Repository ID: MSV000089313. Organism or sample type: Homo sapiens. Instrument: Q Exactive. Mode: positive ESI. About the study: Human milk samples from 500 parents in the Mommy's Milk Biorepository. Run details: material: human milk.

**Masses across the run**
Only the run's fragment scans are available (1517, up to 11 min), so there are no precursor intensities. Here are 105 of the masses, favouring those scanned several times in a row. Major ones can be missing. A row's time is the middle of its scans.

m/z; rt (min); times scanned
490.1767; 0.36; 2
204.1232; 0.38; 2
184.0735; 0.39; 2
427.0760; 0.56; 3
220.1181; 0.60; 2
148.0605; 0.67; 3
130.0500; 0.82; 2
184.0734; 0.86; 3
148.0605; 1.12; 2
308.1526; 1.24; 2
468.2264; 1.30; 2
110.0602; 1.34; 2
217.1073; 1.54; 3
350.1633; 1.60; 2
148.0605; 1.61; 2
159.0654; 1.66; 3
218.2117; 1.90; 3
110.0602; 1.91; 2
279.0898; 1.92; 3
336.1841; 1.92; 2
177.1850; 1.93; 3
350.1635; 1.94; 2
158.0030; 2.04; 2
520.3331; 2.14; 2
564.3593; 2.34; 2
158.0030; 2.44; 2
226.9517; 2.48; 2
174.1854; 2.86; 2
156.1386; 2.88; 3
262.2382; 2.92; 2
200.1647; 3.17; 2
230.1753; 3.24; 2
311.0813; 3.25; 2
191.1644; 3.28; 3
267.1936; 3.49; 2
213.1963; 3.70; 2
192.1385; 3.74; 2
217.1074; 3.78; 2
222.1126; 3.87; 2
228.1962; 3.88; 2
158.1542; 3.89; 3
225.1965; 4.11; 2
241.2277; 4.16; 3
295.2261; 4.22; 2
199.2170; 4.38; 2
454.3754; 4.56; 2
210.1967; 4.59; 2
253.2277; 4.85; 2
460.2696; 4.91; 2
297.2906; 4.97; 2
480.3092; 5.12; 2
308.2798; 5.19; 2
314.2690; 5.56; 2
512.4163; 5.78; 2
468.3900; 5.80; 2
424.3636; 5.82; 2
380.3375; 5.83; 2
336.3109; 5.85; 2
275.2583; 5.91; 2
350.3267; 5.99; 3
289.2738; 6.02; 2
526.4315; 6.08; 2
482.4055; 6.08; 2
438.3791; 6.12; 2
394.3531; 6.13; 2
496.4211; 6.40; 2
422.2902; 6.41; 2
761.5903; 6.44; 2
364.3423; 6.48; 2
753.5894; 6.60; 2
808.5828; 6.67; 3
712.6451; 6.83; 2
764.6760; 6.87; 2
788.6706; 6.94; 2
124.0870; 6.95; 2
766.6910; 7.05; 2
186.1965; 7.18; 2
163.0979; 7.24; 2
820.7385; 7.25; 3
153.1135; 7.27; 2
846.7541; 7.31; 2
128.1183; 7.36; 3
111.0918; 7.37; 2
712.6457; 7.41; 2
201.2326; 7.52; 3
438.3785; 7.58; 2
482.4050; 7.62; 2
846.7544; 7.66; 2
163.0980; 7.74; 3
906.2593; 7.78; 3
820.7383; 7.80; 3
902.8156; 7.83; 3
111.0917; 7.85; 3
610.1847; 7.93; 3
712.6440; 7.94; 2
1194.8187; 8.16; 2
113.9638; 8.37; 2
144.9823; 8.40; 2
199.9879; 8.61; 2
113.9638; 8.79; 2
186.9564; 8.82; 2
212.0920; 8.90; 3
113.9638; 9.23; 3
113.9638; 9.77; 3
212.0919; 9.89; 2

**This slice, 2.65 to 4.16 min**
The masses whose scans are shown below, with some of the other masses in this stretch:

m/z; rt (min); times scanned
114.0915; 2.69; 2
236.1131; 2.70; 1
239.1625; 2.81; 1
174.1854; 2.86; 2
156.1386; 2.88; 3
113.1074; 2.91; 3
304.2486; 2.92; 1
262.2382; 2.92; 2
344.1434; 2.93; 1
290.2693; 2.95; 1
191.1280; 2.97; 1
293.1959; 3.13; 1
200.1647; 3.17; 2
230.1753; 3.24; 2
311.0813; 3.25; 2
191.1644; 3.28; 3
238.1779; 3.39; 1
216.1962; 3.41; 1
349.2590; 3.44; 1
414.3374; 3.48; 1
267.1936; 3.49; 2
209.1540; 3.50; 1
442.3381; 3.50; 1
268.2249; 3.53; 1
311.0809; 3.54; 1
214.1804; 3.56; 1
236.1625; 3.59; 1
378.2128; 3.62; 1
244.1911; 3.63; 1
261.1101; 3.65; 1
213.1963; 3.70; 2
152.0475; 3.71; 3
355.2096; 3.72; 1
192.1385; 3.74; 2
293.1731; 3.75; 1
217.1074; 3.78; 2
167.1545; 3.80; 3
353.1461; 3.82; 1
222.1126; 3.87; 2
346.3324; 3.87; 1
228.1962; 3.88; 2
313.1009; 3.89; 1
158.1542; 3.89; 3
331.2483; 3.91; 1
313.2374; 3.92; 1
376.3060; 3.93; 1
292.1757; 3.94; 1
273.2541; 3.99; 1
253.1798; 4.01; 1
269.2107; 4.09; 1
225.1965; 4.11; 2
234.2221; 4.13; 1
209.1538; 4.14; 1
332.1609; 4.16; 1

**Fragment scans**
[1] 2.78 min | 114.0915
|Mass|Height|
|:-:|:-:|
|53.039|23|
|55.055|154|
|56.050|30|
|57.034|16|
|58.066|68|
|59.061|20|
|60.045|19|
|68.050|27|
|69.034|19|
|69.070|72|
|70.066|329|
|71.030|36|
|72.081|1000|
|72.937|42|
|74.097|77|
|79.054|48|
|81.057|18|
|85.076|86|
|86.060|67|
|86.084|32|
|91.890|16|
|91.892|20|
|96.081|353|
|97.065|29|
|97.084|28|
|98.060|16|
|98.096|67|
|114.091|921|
Ion C6H12NO+, likely [M+H]+ of C6H11NO; structure open.
Peak formulas, by exact mass: 55.055 C4H7+ (C2H5NO lost); 58.066 C3H8N+ (C3H4O lost); 69.070 C5H9+ (CH3NO lost); 70.066 C4H8N+ (C2H4O lost); 72.081 C4H10N+ (C2H2O lost); 79.054 C6H7+ (H2O + NH3 lost); 86.060 C4H8NO+ (C2H4 lost); 96.081 C6H10N+ (H2O lost); 114.091 precursor
Structure candidates for C6H11NO [M+H]+, most likely first: 3-iminohexan-2-one, CCCC(=N)C(C)=O, p=8%; 2-Acetylpyrrolidine, CC(=O)C1CCCN1, p=5%; 5-iminohexan-2-one, CC(=N)CCC(C)=O, p=3%; none of these, p=84%

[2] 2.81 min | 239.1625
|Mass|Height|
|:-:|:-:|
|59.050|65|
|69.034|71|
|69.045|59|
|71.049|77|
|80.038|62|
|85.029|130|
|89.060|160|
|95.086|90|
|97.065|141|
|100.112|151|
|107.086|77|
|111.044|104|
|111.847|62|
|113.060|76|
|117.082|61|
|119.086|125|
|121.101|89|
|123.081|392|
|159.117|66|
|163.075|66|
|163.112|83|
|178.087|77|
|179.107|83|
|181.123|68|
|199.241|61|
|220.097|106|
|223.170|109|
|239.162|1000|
Fragments with one fitting formula: 163.112 C11H15O+, 121.101 C9H13+, 119.086 C9H11+, 113.060 C6H9O2+, 111.044 C6H7O2+, 100.112 C6H14N+, 97.065 C6H9O+, 95.086 C7H11+, 89.060 C4H9O2+, 85.029 C4H5O2+, 71.049 C4H7O+, 59.050 C3H7O+. Possible markers: 89.060 (polyethylene glycol unit).

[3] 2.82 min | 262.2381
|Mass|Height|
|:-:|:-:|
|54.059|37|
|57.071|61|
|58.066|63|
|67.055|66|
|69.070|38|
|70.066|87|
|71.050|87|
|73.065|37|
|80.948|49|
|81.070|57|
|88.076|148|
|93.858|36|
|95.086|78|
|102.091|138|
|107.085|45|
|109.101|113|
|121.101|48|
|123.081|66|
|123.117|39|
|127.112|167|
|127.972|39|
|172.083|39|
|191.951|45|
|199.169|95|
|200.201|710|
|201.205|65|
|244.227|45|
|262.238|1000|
Composition C14H32NO3+; not identified further.
Peak formulas, by exact mass: 57.071 C4H9+; 58.066 C3H8N+; 67.055 C5H7+; 69.070 C5H9+; 70.066 C4H8N+; 71.050 C4H7O+; 73.065 C4H9O+; 81.070 C6H9+; 88.076 C4H10NO+; 95.086 C7H11+; 102.091 C5H12NO+; 107.085 C8H11+; 109.101 C8H13+; 121.101 C9H13+; 123.081 C8H11O+; 123.117 C9H15+; 127.112 C8H15O+; 199.169 C12H23O2+; 200.201 C12H26NO+ (C2H6O2 lost); 244.227 C14H30NO2+ (H2O lost); 262.238 precursor

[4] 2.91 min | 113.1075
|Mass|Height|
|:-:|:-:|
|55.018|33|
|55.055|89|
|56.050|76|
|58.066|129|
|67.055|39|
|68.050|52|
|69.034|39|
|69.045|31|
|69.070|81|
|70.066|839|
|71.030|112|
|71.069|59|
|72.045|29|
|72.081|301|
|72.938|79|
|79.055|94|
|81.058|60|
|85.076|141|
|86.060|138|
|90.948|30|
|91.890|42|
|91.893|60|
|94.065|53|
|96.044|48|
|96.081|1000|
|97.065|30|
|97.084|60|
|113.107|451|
Composition C6H13N2+; not identified further.
Peak formulas, by exact mass: 55.055 C4H7+ (C2H6N2 lost); 56.050 C3H6N+ (C3H7N lost); 58.066 C3H8N+ (C3H5N lost); 68.050 C4H6N+ (C2H7N lost); 69.070 C5H9+ (CH4N2 lost); 70.066 C4H8N+ (C2H5N lost); 72.081 C4H10N+ (C2H3N lost); 85.076 C4H9N2+ (C2H4 lost); 96.081 C6H10N+ (NH3 lost); 113.107 precursor

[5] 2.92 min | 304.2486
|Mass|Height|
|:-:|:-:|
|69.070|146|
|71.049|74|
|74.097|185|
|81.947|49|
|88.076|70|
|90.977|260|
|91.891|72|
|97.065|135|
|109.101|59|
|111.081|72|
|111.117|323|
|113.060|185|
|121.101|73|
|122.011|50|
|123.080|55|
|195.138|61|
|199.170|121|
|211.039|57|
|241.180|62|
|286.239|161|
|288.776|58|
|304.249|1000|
Composition C16H34NO4+; not identified further.
Peak formulas, by exact mass: 69.070 C5H9+; 71.049 C4H7O+; 97.065 C6H9O+; 109.101 C8H13+; 111.081 C7H11O+; 111.117 C8H15+; 113.060 C6H9O2+; 121.101 C9H13+; 123.080 C8H11O+; 199.170 C12H23O2+; 241.180 C14H25O3+; 286.239 C16H32NO3+ (H2O lost); 304.249 precursor

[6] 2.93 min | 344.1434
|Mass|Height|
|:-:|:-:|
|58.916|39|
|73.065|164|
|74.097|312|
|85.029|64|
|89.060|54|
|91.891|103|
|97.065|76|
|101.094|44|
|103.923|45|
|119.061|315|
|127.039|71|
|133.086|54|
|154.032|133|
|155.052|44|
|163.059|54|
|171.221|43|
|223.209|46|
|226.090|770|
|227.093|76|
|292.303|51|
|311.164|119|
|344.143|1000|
[M+H]+ of C18H21N3O2S: COCCCOc1ccnc(CSc2nc3ccccc3[nH]2)c1C, or an isomer much like it. Likely class: Benzimidazoles.
Peak formulas, by exact mass: 73.065 C4H9O+; 74.097 C4H12N+; 85.029 C4H5O2+; 97.065 C6H9O+; 119.061 C7H7N2+; 154.032 C7H8NOS+; 155.052 C8H11OS+; 226.090 C11H16NO2S+; 311.164 C18H21N3O2+•; 344.143 precursor
Structure candidates for C18H21N3O2S [M+H]+, most likely first: COCCCOc1ccnc(CSc2nc3ccccc3[nH]2)c1C, p=47%; Cc1c(OCCCCO)ccnc1CSc1nc2ccccc2[nH]1 (in silico), p=4%; none of these, p=49%

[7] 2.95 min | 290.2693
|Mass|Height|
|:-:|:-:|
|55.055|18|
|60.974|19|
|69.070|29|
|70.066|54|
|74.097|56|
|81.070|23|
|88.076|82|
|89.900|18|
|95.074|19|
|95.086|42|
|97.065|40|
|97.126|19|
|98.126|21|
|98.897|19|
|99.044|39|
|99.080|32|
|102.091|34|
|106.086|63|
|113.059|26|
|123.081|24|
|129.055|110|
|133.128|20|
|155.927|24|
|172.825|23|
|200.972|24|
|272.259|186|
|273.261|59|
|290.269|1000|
Composition C16H36NO3+; not identified further.
Peak formulas, by exact mass: 55.055 C4H7+; 69.070 C5H9+; 81.070 C6H9+; 95.086 C7H11+; 97.065 C6H9O+; 99.044 C5H7O2+; 99.080 C6H11O+; 113.059 C6H9O2+; 123.081 C8H11O+; 272.259 C16H34NO2+ (H2O lost); 290.269 precursor

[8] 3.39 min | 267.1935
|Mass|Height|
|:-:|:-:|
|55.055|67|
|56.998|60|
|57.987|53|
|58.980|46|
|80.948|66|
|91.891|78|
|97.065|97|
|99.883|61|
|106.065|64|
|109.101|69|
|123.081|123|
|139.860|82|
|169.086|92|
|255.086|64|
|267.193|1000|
Composition C14H28NaO3+; not identified further. Another ion of the same compound would help confirm this.

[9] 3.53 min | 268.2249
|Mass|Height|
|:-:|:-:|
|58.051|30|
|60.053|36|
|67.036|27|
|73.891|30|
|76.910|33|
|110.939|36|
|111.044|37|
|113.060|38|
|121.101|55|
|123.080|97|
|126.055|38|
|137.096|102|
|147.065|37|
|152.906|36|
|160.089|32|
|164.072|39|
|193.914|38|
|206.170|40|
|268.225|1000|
Composition C14H31NNaO2+; not identified further. Another ion of the same compound would help confirm this.

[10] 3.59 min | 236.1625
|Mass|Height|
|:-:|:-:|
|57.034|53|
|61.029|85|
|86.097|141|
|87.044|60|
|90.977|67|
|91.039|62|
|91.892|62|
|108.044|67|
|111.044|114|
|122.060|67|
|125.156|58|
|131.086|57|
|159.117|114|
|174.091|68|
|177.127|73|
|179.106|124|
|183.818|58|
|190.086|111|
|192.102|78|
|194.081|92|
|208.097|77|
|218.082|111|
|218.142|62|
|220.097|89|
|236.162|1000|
Composition C12H23NNaO2+; not identified further. Another ion of the same compound would help confirm this.

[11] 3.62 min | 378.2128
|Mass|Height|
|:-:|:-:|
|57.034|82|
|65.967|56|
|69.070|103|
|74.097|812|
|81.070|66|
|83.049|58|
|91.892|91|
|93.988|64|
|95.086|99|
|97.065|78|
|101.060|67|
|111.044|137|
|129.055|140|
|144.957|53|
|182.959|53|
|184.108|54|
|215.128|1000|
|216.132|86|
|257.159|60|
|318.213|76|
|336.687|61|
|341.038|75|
Tentative composition C17H32NO8+.
Peak formulas, by exact mass: 57.034 C3H5O+; 69.070 C5H9+; 81.070 C6H9+; 83.049 C5H7O+; 95.086 C7H11+; 97.065 C6H9O+; 101.060 C5H9O2+; 111.044 C6H7O2+; 129.055 C6H9O3+; 215.128 C11H19O4+

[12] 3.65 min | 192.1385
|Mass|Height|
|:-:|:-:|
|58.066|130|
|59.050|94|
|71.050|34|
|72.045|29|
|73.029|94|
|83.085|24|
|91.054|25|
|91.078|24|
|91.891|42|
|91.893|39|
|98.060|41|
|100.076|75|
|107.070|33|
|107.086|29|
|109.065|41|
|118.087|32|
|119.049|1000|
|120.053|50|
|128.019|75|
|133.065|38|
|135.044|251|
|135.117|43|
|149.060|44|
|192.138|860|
Likely DEET, CCN(CC)C(=O)c1cccc(C)c1 (C12H17NO, [M+H]+).
Peak formulas, by exact mass: 58.066 C3H8N+; 59.050 C3H7O+; 98.060 C5H8NO+ (C7H10 lost); 100.076 C5H10NO+ (C7H8 lost); 109.065 C7H9O+ (C5H9N lost); 119.049 C8H7O+ (C4H11N lost); 135.117 C10H15+ (C2H3NO lost); 192.138 precursor
Structure candidates for C12H17NO [M+H]+, most likely first: DEET, CCN(CC)C(=O)c1cccc(C)c1, p=88%; N,N-diethyl-4-methylbenzamide, CCN(CC)C(=O)c1ccc(C)cc1, p=3%; none of these, p=9%

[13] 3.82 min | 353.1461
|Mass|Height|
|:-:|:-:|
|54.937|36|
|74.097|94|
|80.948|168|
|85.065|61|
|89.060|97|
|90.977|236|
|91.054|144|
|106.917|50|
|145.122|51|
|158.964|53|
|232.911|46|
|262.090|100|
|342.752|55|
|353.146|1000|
Tentative composition C25H22P+.

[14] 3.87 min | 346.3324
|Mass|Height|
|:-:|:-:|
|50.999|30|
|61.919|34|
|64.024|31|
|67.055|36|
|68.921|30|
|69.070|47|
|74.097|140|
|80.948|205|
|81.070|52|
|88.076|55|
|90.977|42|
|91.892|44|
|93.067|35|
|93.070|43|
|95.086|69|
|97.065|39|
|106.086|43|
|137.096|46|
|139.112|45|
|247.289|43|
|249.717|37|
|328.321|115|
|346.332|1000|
Neutral losses: H2O to 328.321. Fragments with one fitting formula: 139.112 C9H15O+, 137.096 C9H13O+, 106.086 C4H12NO2+, 97.065 C6H9O+, 95.086 C7H11+, 93.070 C7H9+, 88.076 C4H10NO+, 81.070 C6H9+, 74.097 C4H12N+, 69.070 C5H9+, 67.055 C5H7+.

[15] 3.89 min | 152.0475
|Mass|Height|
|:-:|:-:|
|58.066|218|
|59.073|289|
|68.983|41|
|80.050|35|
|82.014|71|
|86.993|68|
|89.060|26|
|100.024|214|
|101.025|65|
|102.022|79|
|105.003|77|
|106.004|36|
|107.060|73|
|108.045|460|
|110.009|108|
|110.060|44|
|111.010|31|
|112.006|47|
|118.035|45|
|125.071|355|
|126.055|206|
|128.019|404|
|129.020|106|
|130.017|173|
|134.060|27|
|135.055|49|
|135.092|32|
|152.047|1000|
Tentative composition C6H11KNO+. Another ion of the same compound would help confirm this. Much of the strong signal is not assigned to this ion.

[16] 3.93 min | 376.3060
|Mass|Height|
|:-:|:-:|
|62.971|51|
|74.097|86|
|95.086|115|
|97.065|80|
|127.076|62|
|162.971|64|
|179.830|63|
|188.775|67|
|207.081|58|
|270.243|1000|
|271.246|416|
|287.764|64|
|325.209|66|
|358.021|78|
Tentative composition C20H42NO5+.
Peak formulas, by exact mass: 74.097 C4H12N+; 95.086 C7H11+; 97.065 C6H9O+; 127.076 C7H11O2+; 270.243 C16H32NO2+
Structure candidates, most likely first: 3-(10-hydroxydecanoyloxy)decanoic acid, CCCCCCCC(CC(=O)O)OC(=O)CCCCCCCCCO as [M+NH4]+, p=24%; CCCCCCCCCC(=O)NC(CO)C(OC(CO)C(C)O)C(C)C as [M+H]+, p=12%; none of these, p=64%

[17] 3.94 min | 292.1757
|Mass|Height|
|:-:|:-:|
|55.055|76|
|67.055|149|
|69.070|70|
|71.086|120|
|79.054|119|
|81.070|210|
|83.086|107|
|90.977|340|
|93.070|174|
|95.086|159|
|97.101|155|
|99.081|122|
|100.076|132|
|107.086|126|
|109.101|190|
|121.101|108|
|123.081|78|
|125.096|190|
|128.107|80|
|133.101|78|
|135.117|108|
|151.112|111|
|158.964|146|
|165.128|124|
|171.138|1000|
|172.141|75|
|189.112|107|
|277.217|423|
Tentative composition C13H26NO6+.
Peak formulas, by exact mass: 55.055 C4H7+; 67.055 C5H7+; 69.070 C5H9+; 71.086 C5H11+; 79.054 C6H7+; 81.070 C6H9+; 83.086 C6H11+; 93.070 C7H9+; 95.086 C7H11+; 97.101 C7H13+; 99.081 C6H11O+; 100.076 C5H10NO+; 107.086 C8H11+; 109.101 C8H13+; 121.101 C9H13+; 123.081 C8H11O+; 125.096 C8H13O+; 128.107 C7H14NO+; 133.101 C10H13+; 135.117 C10H15+; 151.112 C10H15O+; 165.128 C11H17O+; 171.138 C10H19O2+; 189.112 C9H17O4+

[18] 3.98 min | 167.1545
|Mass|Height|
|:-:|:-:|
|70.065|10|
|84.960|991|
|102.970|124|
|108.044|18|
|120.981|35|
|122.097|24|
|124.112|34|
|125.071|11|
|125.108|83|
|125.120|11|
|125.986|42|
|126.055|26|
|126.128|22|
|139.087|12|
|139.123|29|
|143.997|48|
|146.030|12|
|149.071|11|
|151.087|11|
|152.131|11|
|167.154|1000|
Tentative composition C10H19N2+. Another ion of the same compound would help confirm this. Much of the strong signal is not assigned to this ion.

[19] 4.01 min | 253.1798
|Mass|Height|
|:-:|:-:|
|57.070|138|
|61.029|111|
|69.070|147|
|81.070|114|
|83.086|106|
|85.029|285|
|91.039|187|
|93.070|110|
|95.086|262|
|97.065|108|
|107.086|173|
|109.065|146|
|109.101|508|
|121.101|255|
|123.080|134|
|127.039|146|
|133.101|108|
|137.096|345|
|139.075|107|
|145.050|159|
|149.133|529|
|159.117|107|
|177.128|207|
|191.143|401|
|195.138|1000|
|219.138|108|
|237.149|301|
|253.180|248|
Tentative formulas, best first: C15H25O3+, score 0.88. If C15H25O3+: assigned product ions: 237.149 C14H21O3+, 219.138 C14H19O2+, 195.138 C12H19O2+, 191.143 C13H19O+, 177.128 C12H17O+, 159.117 C12H15+, 149.133 C11H17+, 139.075 C8H11O2+, 137.096 C9H13O+, 133.101 C10H13+, 127.039 C6H7O3+, 123.080 C8H11O+, 121.101 C9H13+, 109.101 C8H13+, 109.065 C7H9O+, 107.086 C8H11+, 97.065 C6H9O+, 95.086 C7H11+, 93.070 C7H9+, 91.039 C3H7O3+, 85.029 C4H5O2+, 83.086 C6H11+, 81.070 C6H9+, 69.070 C5H9+, 61.029 C2H5O2+, 57.070 C4H9+. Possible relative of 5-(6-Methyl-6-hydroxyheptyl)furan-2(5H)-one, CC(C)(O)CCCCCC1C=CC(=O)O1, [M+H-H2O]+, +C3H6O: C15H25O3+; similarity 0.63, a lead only.

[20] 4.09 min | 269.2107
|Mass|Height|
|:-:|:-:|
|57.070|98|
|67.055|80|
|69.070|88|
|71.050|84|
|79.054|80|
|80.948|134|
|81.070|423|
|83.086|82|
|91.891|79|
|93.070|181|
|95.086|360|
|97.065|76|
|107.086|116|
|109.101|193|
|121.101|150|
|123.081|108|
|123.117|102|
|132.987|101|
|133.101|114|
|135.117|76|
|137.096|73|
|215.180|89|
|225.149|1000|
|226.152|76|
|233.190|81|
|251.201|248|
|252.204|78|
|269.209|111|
Tentative composition C16H29O3+.
Peak formulas, by exact mass: 57.070 C4H9+; 67.055 C5H7+; 69.070 C5H9+; 71.050 C4H7O+; 79.054 C6H7+; 81.070 C6H9+; 83.086 C6H11+; 93.070 C7H9+; 95.086 C7H11+; 97.065 C6H9O+; 107.086 C8H11+; 109.101 C8H13+; 121.101 C9H13+; 123.081 C8H11O+; 123.117 C9H15+; 133.101 C10H13+; 135.117 C10H15+; 137.096 C9H13O+; 215.180 C16H23+ (3 H2O lost); 225.149 C13H21O3+ (C3H8 lost); 233.190 C16H25O+ (2 H2O lost); 251.201 C16H27O2+ (H2O lost); 269.209 precursor

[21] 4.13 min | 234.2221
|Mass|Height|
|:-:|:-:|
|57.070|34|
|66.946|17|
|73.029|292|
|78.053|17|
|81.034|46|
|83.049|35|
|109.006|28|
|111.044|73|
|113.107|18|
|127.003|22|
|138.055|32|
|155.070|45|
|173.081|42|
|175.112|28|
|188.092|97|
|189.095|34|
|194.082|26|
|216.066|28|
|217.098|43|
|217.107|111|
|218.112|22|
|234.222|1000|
Fragments with one fitting formula: 57.070 C4H9+.

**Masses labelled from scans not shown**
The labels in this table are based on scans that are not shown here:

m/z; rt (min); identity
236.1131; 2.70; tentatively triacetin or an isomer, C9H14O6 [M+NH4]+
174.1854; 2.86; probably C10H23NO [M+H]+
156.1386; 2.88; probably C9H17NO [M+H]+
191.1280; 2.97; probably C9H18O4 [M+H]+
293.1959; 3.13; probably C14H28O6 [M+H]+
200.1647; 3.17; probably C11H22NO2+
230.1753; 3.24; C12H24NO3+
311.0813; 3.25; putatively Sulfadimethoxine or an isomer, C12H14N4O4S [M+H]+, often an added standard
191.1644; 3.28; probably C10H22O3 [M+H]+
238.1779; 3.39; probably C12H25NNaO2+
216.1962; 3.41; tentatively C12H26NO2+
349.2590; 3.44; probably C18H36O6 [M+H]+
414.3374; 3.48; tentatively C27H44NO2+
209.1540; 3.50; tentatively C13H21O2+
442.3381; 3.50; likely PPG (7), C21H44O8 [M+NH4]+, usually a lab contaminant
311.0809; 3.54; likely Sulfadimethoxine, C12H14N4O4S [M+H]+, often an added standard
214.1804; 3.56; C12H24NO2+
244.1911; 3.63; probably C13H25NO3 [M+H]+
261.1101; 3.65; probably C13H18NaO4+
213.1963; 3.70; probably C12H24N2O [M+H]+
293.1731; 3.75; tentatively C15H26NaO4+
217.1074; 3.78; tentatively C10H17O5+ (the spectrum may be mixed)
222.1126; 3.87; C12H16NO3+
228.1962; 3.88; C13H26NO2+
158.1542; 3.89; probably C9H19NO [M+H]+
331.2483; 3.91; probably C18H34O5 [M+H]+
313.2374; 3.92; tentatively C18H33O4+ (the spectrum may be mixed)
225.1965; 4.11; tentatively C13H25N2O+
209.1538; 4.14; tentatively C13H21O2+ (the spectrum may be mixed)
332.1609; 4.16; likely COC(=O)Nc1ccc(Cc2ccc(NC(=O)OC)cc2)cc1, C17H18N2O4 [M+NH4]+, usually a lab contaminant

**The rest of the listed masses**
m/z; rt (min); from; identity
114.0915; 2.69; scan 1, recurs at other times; probably C6H11NO [M+H]+ (perhaps background, or a peak's tail)
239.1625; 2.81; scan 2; no label
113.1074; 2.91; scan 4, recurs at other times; C6H13N2+ (perhaps background, or a peak's tail)
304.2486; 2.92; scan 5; C16H34NO4+
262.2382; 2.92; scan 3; C14H32NO3+
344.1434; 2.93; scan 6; COCCCOc1ccnc(CSc2nc3ccccc3[nH]2)c1C or an isomer, C18H21N3O2S [M+H]+
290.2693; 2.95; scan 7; C16H36NO3+
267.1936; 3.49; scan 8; probably C14H28NaO3+
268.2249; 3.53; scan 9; probably C14H31NNaO2+
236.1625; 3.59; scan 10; probably C12H23NNaO2+
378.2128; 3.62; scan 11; tentatively C17H32NO8+
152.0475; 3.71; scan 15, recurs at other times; tentatively C6H11KNO+ (the spectrum may be mixed) (perhaps background, or a peak's tail)
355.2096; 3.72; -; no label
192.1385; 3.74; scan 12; likely DEET, C12H17NO [M+H]+
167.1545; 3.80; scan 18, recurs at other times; tentatively C10H19N2+ (the spectrum may be mixed) (perhaps background, or a peak's tail)
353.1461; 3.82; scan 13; tentatively C25H22P+
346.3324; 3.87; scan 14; no label
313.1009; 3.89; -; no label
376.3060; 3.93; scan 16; tentatively C20H42NO5+
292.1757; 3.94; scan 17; tentatively C13H26NO6+
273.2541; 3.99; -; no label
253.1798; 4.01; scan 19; no label
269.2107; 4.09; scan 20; tentatively C16H29O3+
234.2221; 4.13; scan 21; no label